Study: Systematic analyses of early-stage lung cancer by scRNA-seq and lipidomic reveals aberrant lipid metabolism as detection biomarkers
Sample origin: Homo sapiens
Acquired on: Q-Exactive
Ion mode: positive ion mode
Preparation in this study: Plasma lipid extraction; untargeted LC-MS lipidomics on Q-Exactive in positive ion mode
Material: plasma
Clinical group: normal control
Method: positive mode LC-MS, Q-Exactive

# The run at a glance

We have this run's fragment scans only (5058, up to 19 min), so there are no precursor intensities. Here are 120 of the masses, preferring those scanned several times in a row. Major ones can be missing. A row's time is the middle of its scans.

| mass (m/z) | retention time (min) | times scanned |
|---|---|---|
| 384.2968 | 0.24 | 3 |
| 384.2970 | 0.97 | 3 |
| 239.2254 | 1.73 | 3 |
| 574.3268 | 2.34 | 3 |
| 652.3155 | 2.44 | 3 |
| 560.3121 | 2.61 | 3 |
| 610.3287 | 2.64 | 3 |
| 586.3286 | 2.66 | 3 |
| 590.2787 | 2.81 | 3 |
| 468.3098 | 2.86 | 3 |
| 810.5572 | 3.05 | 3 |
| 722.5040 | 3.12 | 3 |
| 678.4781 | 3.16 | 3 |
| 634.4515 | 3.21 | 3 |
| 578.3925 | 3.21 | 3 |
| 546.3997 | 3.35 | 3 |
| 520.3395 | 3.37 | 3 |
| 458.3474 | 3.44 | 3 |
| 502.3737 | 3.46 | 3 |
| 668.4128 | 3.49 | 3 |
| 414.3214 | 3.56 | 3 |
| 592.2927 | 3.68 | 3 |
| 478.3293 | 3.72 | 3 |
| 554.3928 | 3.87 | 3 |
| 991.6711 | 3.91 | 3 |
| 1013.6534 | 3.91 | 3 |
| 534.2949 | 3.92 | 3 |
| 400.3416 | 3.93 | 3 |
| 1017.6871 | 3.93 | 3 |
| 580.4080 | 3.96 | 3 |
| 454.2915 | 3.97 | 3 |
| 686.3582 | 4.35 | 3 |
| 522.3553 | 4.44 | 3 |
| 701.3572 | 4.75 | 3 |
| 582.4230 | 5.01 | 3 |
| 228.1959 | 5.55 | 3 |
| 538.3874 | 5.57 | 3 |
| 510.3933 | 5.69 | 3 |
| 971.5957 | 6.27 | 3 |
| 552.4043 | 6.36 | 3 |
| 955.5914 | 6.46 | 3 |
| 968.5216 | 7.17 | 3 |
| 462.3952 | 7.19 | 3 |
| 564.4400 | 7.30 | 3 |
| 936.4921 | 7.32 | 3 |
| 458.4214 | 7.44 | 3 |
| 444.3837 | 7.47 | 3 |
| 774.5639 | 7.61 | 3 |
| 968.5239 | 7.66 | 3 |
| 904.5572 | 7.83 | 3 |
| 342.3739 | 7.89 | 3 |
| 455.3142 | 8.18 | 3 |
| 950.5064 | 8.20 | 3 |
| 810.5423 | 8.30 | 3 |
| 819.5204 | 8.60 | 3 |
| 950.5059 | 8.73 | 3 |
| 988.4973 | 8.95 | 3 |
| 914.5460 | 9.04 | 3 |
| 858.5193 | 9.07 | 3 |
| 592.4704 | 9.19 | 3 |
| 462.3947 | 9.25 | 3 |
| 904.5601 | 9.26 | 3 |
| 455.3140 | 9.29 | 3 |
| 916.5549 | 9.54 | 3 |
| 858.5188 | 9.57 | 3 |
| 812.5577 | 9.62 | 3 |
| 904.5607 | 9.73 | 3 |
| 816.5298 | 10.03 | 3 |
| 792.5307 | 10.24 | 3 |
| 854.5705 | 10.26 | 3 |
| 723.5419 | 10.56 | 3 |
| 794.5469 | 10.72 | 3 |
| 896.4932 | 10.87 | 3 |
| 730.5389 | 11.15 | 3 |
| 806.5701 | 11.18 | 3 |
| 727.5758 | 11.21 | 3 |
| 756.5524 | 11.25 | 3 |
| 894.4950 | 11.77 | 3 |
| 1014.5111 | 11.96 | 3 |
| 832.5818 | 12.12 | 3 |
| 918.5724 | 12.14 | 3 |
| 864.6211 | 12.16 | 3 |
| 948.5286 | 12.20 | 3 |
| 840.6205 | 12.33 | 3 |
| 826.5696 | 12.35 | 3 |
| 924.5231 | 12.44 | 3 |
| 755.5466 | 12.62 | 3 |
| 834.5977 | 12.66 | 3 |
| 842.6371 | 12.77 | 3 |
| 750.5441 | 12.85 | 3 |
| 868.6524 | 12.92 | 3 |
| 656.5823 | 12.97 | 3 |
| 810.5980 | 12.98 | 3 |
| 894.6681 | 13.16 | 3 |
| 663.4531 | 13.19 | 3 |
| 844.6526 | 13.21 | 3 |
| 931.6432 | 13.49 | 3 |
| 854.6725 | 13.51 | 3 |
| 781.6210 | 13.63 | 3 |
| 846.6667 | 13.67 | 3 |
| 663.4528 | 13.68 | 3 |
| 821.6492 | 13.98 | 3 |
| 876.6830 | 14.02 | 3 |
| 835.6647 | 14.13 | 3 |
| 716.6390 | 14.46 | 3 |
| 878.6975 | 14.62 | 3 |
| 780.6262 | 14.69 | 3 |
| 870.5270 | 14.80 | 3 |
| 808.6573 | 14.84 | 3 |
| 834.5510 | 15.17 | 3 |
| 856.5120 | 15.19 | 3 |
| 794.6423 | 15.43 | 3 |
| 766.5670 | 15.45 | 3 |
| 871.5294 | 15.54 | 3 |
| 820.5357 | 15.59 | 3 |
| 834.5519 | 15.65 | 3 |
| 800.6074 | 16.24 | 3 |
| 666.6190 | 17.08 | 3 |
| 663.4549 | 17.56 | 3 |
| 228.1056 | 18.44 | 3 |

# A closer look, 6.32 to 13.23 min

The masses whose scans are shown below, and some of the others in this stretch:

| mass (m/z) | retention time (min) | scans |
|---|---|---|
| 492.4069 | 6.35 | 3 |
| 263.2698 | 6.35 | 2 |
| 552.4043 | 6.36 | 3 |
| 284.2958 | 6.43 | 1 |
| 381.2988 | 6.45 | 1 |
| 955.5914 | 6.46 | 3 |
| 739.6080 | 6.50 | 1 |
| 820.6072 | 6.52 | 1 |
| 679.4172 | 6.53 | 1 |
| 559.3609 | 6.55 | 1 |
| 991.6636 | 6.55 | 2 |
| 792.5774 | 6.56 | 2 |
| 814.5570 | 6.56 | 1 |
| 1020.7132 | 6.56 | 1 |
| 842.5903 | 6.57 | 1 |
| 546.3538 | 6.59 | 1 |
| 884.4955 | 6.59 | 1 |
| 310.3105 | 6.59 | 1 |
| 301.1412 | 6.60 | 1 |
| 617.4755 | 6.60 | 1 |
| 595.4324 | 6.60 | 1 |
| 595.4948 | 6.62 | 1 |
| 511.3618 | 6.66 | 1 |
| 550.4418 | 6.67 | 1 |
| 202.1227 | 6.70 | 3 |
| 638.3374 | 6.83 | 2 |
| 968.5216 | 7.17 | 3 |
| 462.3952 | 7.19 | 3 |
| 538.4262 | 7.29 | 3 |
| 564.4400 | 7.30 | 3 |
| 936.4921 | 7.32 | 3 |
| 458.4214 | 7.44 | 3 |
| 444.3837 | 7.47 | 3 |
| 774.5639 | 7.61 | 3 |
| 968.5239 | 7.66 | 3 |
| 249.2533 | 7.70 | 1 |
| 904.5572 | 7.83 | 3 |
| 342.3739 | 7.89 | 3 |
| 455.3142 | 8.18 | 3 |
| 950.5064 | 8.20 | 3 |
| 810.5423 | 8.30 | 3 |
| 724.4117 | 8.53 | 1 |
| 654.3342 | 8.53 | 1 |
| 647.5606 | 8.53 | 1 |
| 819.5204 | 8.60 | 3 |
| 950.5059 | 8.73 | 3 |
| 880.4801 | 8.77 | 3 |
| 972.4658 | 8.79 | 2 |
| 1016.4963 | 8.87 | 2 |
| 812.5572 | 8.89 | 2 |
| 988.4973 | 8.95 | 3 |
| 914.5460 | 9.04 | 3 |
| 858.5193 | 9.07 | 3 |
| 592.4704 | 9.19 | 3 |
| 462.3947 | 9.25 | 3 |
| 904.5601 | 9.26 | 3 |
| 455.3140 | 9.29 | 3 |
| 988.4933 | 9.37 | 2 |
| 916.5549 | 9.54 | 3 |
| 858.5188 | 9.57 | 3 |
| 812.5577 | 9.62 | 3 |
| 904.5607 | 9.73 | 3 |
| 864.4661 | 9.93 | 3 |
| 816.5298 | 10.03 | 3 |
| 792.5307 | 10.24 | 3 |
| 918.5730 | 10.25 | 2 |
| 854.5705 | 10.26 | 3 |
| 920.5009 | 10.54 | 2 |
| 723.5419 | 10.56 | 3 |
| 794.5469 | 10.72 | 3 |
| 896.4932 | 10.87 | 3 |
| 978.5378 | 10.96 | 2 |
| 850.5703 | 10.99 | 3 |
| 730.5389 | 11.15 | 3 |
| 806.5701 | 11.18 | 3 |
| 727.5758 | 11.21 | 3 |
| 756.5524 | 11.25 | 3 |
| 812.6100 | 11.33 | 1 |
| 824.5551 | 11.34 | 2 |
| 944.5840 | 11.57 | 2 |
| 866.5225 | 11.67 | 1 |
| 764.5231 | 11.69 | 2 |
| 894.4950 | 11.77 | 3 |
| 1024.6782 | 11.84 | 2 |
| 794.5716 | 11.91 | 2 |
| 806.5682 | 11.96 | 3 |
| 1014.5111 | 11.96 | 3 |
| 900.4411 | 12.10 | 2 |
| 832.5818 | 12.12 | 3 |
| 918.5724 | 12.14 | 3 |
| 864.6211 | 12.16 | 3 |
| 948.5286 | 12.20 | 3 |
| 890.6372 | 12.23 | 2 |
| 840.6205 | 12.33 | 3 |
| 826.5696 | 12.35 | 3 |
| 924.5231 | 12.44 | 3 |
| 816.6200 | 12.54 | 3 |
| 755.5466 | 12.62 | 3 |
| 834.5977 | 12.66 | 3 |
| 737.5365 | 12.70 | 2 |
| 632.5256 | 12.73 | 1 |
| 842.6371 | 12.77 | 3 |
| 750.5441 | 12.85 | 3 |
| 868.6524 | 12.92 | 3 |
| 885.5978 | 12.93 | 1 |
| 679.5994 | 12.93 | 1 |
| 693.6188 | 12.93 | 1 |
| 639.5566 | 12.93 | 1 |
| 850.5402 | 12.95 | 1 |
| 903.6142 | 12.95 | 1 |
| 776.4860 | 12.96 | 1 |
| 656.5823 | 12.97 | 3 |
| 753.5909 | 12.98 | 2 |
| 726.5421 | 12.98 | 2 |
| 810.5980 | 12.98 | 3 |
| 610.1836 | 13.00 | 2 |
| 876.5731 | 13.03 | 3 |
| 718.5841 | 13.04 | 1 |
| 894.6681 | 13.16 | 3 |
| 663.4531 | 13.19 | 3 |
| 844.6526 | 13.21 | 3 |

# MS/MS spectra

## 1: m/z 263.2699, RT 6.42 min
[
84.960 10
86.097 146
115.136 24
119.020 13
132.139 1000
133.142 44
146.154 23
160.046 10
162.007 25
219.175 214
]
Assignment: Best ion formula, uncertain: C14H35N2O2+.
Assigned peaks: 86.097 C5H12N+; 132.139 C7H18NO+ loss of C7H17NO

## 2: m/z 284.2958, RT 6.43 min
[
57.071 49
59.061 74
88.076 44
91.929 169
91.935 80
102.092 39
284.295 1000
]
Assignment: The ion is C18H38NO+. A better scan would help confirm this.

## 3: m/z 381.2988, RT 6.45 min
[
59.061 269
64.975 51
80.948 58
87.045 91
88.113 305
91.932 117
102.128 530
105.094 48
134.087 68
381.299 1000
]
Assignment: Best ion formula, uncertain: C21H42NaO4+. A better scan would help confirm this. Some main peaks are unassigned, so the spectrum may be mixed.

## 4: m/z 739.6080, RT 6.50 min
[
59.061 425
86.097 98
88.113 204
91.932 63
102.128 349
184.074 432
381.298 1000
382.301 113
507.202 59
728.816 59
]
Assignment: Small ions: 102.128 C6H16N+, 88.113 C5H14N+, 86.097 C5H12N+, 59.061 C2H7N2+. No formula scored well. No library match.

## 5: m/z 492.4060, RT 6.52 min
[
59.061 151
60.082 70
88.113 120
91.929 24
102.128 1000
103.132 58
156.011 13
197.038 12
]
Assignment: Best ion formula, uncertain: C30H54NO4+.
Assigned peaks: 60.082 C3H10N+; 88.113 C5H14N+; 102.128 C6H16N+

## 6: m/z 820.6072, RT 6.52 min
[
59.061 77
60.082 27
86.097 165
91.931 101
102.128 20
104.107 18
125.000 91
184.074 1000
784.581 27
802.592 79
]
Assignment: Small ions: 86.097 C5H12N+, 59.061 C2H7N2+. No formula scored well. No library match.

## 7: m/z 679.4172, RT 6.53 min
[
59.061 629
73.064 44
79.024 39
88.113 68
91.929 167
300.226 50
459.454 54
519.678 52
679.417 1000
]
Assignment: Small ions: 88.113 C5H14N+, 59.061 C2H7N2+. No formula scored well. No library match.

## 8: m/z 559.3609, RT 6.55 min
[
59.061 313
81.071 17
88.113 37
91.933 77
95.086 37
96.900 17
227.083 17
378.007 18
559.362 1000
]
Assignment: Small ions: 95.086 C7H11+, 88.113 C5H14N+, 81.071 C6H9+, 59.061 C2H7N2+. No formula scored well. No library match.

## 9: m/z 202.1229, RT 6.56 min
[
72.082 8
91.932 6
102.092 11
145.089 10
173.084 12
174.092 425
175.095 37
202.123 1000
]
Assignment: Tentatively 6-ethoxy-2,4-dimethylquinoline, CCOc1ccc2nc(C)cc(C)c2c1 (C13H15NO, [M+H]+).
Assigned peaks: 174.092 C11H12NO+ loss of C2H4; 202.123 C13H16NO+ (precursor)
Structure candidates for C13H15NO [M+H]+, most likely first: 0.66 6-ethoxy-2,4-dimethylquinoline, CCOc1ccc2nc(C)cc(C)c2c1; 0.34 not listed

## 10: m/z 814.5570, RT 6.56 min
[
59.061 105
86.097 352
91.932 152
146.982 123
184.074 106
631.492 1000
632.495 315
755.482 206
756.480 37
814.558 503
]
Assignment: Probably PC 34:1;O2, C42H82NO10P, as [M+Na]+.
Assigned peaks: 86.097 C5H12N+; 146.982 C2H5NaO4P+; 755.482 C39H73NaO10P+ loss of C3H9N; 814.558 C42H82NNaO10P+ (precursor)

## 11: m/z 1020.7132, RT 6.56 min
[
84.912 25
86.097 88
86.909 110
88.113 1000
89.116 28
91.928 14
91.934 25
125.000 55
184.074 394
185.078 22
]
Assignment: Small ions: 88.113 C5H14N+, 86.097 C5H12N+. No formula scored well. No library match.

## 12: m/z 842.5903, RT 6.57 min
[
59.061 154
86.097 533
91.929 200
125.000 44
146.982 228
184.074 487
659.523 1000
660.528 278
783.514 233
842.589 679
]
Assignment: Best ion formula, uncertain: C46H85NO10P+. The call may need more than this one scan.
Assigned peaks: 86.097 C5H12N+; 125.000 C2H6O4P+; 842.589 C46H85NO10P+ (precursor)

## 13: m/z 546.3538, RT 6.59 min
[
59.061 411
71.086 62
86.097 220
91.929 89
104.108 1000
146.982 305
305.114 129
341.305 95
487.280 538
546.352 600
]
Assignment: Probably LPC 18:0, C26H54NO7P, as [M+Na]+.
Assigned peaks: 71.086 C5H11+; 86.097 C5H12N+; 104.108 C5H14NO+; 146.982 C2H5NaO4P+; 305.114 C11H23NaO6P+; 341.305 C21H41O3+; 487.280 C23H45NaO7P+ loss of C3H9N; 546.352 C26H54NNaO7P+ (precursor)

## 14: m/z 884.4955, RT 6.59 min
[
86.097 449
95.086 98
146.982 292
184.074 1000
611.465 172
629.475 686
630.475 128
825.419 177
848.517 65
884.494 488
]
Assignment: Small ions: 95.086 C7H11+, 86.097 C5H12N+. No formula scored well. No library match.

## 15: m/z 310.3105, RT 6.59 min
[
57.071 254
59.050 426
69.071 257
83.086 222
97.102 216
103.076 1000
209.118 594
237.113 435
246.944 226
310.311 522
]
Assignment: Best ion formula, uncertain: C20H40NO+. Some main peaks are unassigned, so the spectrum may be mixed.

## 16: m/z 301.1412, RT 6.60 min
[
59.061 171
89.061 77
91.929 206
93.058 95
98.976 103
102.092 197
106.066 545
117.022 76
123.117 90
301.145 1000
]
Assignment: Small ions: 123.117 C9H15+, 106.066 C7H8N+, 89.061 C4H9O2+, 59.061 C2H7N2+. No formula scored well. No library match.

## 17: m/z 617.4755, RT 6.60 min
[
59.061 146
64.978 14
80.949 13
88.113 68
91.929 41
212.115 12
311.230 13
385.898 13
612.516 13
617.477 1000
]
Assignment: Best ion formula, uncertain: C36H66NaO6+. A better scan would help confirm this.

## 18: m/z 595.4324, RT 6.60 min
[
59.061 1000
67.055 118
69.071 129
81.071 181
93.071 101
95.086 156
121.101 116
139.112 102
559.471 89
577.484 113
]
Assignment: Small ions: 121.101 C9H13+, 95.086 C7H11+, 93.071 C7H9+, 81.071 C6H9+, 69.071 C5H9+, 67.055 C5H7+, 59.061 C2H7N2+. Candidate ion formulas, none certain: C33H59N2O7+, score 0.14. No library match.

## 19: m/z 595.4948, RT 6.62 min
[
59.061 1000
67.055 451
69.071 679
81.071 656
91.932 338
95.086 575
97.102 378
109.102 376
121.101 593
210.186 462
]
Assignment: Best ion formula, uncertain: C36H67O6+.
Assigned peaks: 67.055 C5H7+; 69.071 C5H9+; 81.071 C6H9+; 95.086 C7H11+; 97.102 C7H13+; 109.102 C8H13+; 121.101 C9H13+

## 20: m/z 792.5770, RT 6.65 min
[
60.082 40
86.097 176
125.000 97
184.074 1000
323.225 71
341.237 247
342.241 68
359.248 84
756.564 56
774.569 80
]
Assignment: Appears at about the same time as scan 10, and the two masses fit one molecule, C42H82NO10P, as [M+Na]+ there and [M+H]+ here. That would make the ion C42H83NO10P+.
Assigned peaks: 86.097 C5H12N+; 125.000 C2H6O4P+; 323.225 C19H31O4+; 774.569 C42H81NO9P+ loss of H2O

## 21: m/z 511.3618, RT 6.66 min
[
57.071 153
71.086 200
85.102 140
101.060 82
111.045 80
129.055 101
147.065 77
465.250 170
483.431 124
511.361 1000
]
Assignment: Small ions: 85.102 C6H13+, 71.086 C5H11+, 57.071 C4H9+. No formula scored well. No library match.

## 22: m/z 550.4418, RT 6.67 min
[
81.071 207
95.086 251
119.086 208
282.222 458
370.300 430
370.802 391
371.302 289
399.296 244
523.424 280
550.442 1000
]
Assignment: Small ions: 95.086 C7H11+, 81.071 C6H9+. No formula scored well. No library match.

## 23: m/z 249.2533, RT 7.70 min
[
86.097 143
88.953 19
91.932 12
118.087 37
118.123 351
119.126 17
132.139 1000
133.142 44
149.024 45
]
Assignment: Small ions: 132.139 C7H18NO+, 118.123 C6H16NO+. No formula scored well. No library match.

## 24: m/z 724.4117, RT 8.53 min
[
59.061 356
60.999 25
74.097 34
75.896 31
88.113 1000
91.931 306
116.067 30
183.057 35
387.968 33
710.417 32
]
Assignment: Small ions: 88.113 C5H14N+, 59.061 C2H7N2+. No formula scored well. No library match.

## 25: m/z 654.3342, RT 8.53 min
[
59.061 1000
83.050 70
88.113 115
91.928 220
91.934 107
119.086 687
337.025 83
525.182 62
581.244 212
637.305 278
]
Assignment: Best ion formula, uncertain: C33H54NO8P2+. The call may need more than this one scan. Some main peaks are unassigned, so the spectrum may be mixed.

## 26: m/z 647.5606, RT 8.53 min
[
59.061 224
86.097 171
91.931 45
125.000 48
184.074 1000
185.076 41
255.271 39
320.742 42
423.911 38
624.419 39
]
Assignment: Small ions: 86.097 C5H12N+, 59.061 C2H7N2+. No formula scored well. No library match.

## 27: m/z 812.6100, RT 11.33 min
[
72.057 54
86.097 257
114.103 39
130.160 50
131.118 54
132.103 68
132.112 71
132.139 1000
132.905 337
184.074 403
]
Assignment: Best ion formula, uncertain: C46H85NO8P+. What was isolated is the M+2 isotope of that ion.

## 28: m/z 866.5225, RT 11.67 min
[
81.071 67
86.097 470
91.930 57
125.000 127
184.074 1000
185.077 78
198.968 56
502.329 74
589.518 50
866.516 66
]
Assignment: Small ions: 86.097 C5H12N+, 81.071 C6H9+. No formula scored well. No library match.

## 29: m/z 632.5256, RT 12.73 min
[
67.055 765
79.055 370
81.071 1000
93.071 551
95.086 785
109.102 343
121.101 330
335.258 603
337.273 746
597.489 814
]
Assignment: The ion is C39H70NO5+.
Assigned peaks: 67.055 C5H7+; 79.055 C6H7+; 81.071 C6H9+; 93.071 C7H9+; 95.086 C7H11+; 109.102 C8H13+; 121.101 C9H13+; 335.258 C21H35O3+; 337.273 C21H37O3+; 597.489 C39H65O4+ loss of H2O + NH3

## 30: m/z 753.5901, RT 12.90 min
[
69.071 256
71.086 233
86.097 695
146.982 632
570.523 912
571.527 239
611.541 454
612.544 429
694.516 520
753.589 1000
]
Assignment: Probably SM 36:1;O2, C41H83N2O6P, as [M+Na]+.
Assigned peaks: 69.071 C5H9+; 71.086 C5H11+; 86.097 C5H12N+; 612.544 C35H76NNaO3P+ loss of C6H7NO3; 694.516 C38H74NNaO6P+ loss of C3H9N; 753.589 C41H83N2NaO6P+ (precursor)

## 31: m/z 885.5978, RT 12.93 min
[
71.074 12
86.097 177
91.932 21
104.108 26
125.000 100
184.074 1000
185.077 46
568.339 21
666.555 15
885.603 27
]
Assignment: Best ion formula, uncertain: C48H87NO11P+. What was isolated is the M+1 isotope of that ion.

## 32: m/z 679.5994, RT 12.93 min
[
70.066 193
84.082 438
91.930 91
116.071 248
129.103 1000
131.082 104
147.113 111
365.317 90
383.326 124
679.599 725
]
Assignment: Best ion formula, uncertain: C41H79N2O5+. A better scan would help confirm this.
Assigned peaks: 70.066 C4H8N+; 84.082 C5H10N+; 116.071 C5H10NO2+; 129.103 C6H13N2O+; 131.082 C5H11N2O2+; 147.113 C6H15N2O2+; 365.317 C22H41N2O2+; 383.326 C22H43N2O3+; 679.599 C41H79N2O5+ (precursor)
Structure candidates for C41H78N2O5 [M+H]+, most likely first: 0.08 CCCCCCCCCC=CCCCCCCCC(=O)OC(CCCCCCCC)CCCCCCCC(=O)NC(CCCN)C(=O)O; 0.04 CCCCCCCCC=CCCCCCCCC(=O)OC(CCCCCCCCCCCCCCC)CC(=O)NC(CCCN)C(=O)O (in silico); 0.88 not listed

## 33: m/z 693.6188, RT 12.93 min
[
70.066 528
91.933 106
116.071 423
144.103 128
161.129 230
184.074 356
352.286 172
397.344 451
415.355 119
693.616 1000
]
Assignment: Small ions: 116.071 C5H10NO2+, 70.066 C4H8N+. Often a marker: 70.066 (proline immonium); isomers are possible. No formula scored well. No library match.

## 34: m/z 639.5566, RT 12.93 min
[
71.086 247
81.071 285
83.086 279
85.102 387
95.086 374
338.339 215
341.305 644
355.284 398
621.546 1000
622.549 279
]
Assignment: The ion is C39H75O6+.
Assigned peaks: 71.086 C5H11+; 81.071 C6H9+; 83.086 C6H11+; 85.102 C6H13+; 95.086 C7H11+; 341.305 C21H41O3+; 355.284 C21H39O4+; 621.546 C39H73O5+ loss of H2O

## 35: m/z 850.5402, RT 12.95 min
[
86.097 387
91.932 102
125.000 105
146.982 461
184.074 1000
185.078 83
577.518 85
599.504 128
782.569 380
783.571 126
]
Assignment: Small ions: 86.097 C5H12N+. No formula scored well. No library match.

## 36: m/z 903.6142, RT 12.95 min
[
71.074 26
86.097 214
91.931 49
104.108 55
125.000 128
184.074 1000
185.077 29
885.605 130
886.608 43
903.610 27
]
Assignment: Precursor loses H2O to 885.605. Small ions: 104.108 C5H14NO+, 86.097 C5H12N+. No formula scored well. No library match.

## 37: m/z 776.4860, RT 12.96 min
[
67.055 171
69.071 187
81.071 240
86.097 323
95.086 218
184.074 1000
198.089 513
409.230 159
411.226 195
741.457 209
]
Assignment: Precursor loses H2O + NH3 to 741.457. Small ions: 95.086 C7H11+, 86.097 C5H12N+, 81.071 C6H9+, 69.071 C5H9+, 67.055 C5H7+. No formula scored well. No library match.

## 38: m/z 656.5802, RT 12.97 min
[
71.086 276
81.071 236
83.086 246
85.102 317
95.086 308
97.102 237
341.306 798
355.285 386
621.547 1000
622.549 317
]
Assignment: Best ion formula, uncertain: C39H78NO6+.
Assigned peaks: 71.086 C5H11+; 81.071 C6H9+; 83.086 C6H11+; 85.102 C6H13+; 95.086 C7H11+; 97.102 C7H13+; 341.306 C21H41O3+; 355.285 C21H39O4+; 621.547 C39H73O5+ loss of H2O + NH3

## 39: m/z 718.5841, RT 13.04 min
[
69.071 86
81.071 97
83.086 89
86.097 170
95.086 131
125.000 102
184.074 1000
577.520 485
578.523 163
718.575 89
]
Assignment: Small ions: 95.086 C7H11+, 86.097 C5H12N+, 83.086 C6H11+, 81.071 C6H9+, 69.071 C5H9+. Candidate ion formulas, none certain: C39H81N3O6P+, score 0.08. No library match.

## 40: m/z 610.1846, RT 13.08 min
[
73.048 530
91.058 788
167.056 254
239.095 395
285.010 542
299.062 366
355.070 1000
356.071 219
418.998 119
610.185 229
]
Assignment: Likely siloxane background ion.

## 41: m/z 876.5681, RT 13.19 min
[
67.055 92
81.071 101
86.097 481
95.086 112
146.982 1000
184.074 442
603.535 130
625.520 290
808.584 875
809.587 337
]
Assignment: Small ions: 95.086 C7H11+, 86.097 C5H12N+, 81.071 C6H9+, 67.055 C5H7+. No formula scored well. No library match.

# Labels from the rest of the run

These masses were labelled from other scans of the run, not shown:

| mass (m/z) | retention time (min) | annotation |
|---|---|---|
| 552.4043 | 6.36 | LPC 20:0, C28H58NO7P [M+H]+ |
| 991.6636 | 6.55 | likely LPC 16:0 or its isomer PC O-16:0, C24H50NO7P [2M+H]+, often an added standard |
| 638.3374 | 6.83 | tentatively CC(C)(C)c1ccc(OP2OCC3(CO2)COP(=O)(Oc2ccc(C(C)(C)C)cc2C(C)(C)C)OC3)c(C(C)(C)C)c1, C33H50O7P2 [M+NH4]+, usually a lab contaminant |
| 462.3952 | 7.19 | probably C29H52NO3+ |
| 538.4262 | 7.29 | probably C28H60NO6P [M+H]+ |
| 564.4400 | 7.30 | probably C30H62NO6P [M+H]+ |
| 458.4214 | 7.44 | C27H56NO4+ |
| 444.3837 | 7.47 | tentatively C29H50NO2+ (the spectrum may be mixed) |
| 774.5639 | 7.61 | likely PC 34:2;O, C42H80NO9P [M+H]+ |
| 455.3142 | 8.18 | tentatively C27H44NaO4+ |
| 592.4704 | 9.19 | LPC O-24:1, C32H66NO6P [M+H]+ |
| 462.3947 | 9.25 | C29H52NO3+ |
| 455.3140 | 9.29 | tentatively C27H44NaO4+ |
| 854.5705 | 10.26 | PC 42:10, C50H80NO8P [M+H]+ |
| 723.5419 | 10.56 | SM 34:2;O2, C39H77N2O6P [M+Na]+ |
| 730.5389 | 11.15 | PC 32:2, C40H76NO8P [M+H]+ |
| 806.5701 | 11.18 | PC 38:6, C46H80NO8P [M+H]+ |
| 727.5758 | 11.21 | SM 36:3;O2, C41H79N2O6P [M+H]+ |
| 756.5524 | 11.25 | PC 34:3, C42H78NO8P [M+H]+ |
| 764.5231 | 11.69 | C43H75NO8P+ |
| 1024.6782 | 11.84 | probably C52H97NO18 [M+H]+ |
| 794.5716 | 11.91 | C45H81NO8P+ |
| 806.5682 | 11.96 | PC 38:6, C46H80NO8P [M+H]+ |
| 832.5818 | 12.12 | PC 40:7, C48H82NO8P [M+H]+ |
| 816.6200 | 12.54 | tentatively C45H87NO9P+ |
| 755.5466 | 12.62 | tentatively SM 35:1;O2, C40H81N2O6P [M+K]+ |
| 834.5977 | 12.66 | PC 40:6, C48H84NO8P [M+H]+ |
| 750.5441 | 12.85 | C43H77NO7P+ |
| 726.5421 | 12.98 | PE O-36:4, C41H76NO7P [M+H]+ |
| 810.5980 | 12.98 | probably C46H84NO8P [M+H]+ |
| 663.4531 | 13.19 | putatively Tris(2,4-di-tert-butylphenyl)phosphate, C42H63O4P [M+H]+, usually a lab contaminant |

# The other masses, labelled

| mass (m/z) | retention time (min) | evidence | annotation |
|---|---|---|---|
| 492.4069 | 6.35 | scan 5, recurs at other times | tentatively C30H54NO4+ (perhaps background, or a peak's tail) |
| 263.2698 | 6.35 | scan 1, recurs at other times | tentatively C14H35N2O2+ (perhaps background, or a peak's tail) |
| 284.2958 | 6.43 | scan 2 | probably C18H38NO+ |
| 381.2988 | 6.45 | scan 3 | tentatively C21H42NaO4+ (the spectrum may be mixed) |
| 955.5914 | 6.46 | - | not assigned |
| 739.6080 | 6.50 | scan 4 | not assigned |
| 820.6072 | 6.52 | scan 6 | not assigned |
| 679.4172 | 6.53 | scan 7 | not assigned |
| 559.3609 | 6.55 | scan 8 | not assigned |
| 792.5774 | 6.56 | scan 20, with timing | probably [M+H]+ of the molecule that gives 814.5570 (likely PC 34:1;O2) |
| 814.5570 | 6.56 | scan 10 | likely PC 34:1;O2, C42H82NO10P [M+Na]+ |
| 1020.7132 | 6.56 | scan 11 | not assigned |
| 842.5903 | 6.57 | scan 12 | tentatively C46H85NO10P+ |
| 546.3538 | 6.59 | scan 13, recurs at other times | likely LPC 18:0, C26H54NO7P [M+Na]+ (perhaps background, or a peak's tail) |
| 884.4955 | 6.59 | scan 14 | not assigned |
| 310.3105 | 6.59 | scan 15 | tentatively C20H40NO+ (the spectrum may be mixed) |
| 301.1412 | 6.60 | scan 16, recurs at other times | not assigned (perhaps background, or a peak's tail) |
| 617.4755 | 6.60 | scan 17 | tentatively C36H66NaO6+ |
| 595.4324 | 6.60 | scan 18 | not assigned |
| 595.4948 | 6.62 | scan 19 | tentatively C36H67O6+ |
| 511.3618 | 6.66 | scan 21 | not assigned |
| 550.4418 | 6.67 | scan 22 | not assigned |
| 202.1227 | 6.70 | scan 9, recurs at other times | tentatively 6-ethoxy-2,4-dimethylquinoline, C13H15NO [M+H]+ (perhaps background, or a peak's tail) |
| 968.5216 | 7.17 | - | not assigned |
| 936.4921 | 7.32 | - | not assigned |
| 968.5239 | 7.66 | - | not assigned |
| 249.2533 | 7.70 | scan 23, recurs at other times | not assigned (perhaps background, or a peak's tail) |
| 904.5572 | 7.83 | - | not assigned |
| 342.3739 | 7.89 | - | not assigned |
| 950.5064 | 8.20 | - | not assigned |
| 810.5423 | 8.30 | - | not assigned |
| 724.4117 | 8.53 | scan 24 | not assigned |
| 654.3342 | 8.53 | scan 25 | tentatively C33H54NO8P2+ (the spectrum may be mixed) |
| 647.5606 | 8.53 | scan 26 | not assigned |
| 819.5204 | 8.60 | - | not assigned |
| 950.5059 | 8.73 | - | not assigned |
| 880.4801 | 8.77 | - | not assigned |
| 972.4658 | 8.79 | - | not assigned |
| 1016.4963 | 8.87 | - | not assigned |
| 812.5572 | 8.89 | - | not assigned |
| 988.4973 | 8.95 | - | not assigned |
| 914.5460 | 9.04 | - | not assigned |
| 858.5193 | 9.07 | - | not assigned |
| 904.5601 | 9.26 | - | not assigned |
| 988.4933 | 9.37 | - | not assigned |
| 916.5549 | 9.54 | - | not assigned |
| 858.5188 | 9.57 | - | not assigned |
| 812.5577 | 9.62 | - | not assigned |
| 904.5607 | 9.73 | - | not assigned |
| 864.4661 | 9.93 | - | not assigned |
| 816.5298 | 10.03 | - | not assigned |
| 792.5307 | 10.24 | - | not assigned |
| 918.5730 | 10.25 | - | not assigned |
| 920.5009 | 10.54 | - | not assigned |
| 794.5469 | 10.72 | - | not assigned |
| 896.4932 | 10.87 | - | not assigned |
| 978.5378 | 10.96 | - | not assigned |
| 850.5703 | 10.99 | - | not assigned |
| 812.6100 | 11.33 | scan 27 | perhaps an isotope peak of C46H85NO8P+ |
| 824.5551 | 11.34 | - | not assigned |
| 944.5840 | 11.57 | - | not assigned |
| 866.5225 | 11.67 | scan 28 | not assigned |
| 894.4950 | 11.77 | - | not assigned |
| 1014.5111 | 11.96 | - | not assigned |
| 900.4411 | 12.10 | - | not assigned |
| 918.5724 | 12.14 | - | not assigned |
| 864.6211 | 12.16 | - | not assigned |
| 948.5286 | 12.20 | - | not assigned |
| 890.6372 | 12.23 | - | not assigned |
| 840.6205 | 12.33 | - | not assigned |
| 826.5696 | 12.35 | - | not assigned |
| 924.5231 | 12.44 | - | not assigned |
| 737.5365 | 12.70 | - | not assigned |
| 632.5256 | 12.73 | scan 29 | C39H70NO5+ |
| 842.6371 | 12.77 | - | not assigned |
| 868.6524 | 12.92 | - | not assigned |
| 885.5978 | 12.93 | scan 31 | perhaps an isotope peak of C48H87NO11P+ |
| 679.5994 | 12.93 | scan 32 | tentatively C41H79N2O5+ |
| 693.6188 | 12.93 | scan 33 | not assigned |
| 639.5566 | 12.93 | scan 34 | C39H75O6+ |
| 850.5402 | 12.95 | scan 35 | not assigned |
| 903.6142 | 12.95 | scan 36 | not assigned |
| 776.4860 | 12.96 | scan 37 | not assigned |
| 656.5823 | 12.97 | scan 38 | tentatively C39H78NO6+ |
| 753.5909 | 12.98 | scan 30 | likely SM 36:1;O2, C41H83N2O6P [M+Na]+ |
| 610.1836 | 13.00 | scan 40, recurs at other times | probably a siloxane background ion (perhaps background, or a peak's tail) |
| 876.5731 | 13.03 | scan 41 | not assigned |
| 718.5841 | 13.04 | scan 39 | not assigned |
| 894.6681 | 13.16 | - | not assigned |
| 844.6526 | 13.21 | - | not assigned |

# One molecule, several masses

- At 6.56 min, 2 masses probably come from one molecule, likely PC 34:1;O2 (C42H82NO10P): 814.5570 [M+Na]+ and 792.5774 [M+H]+.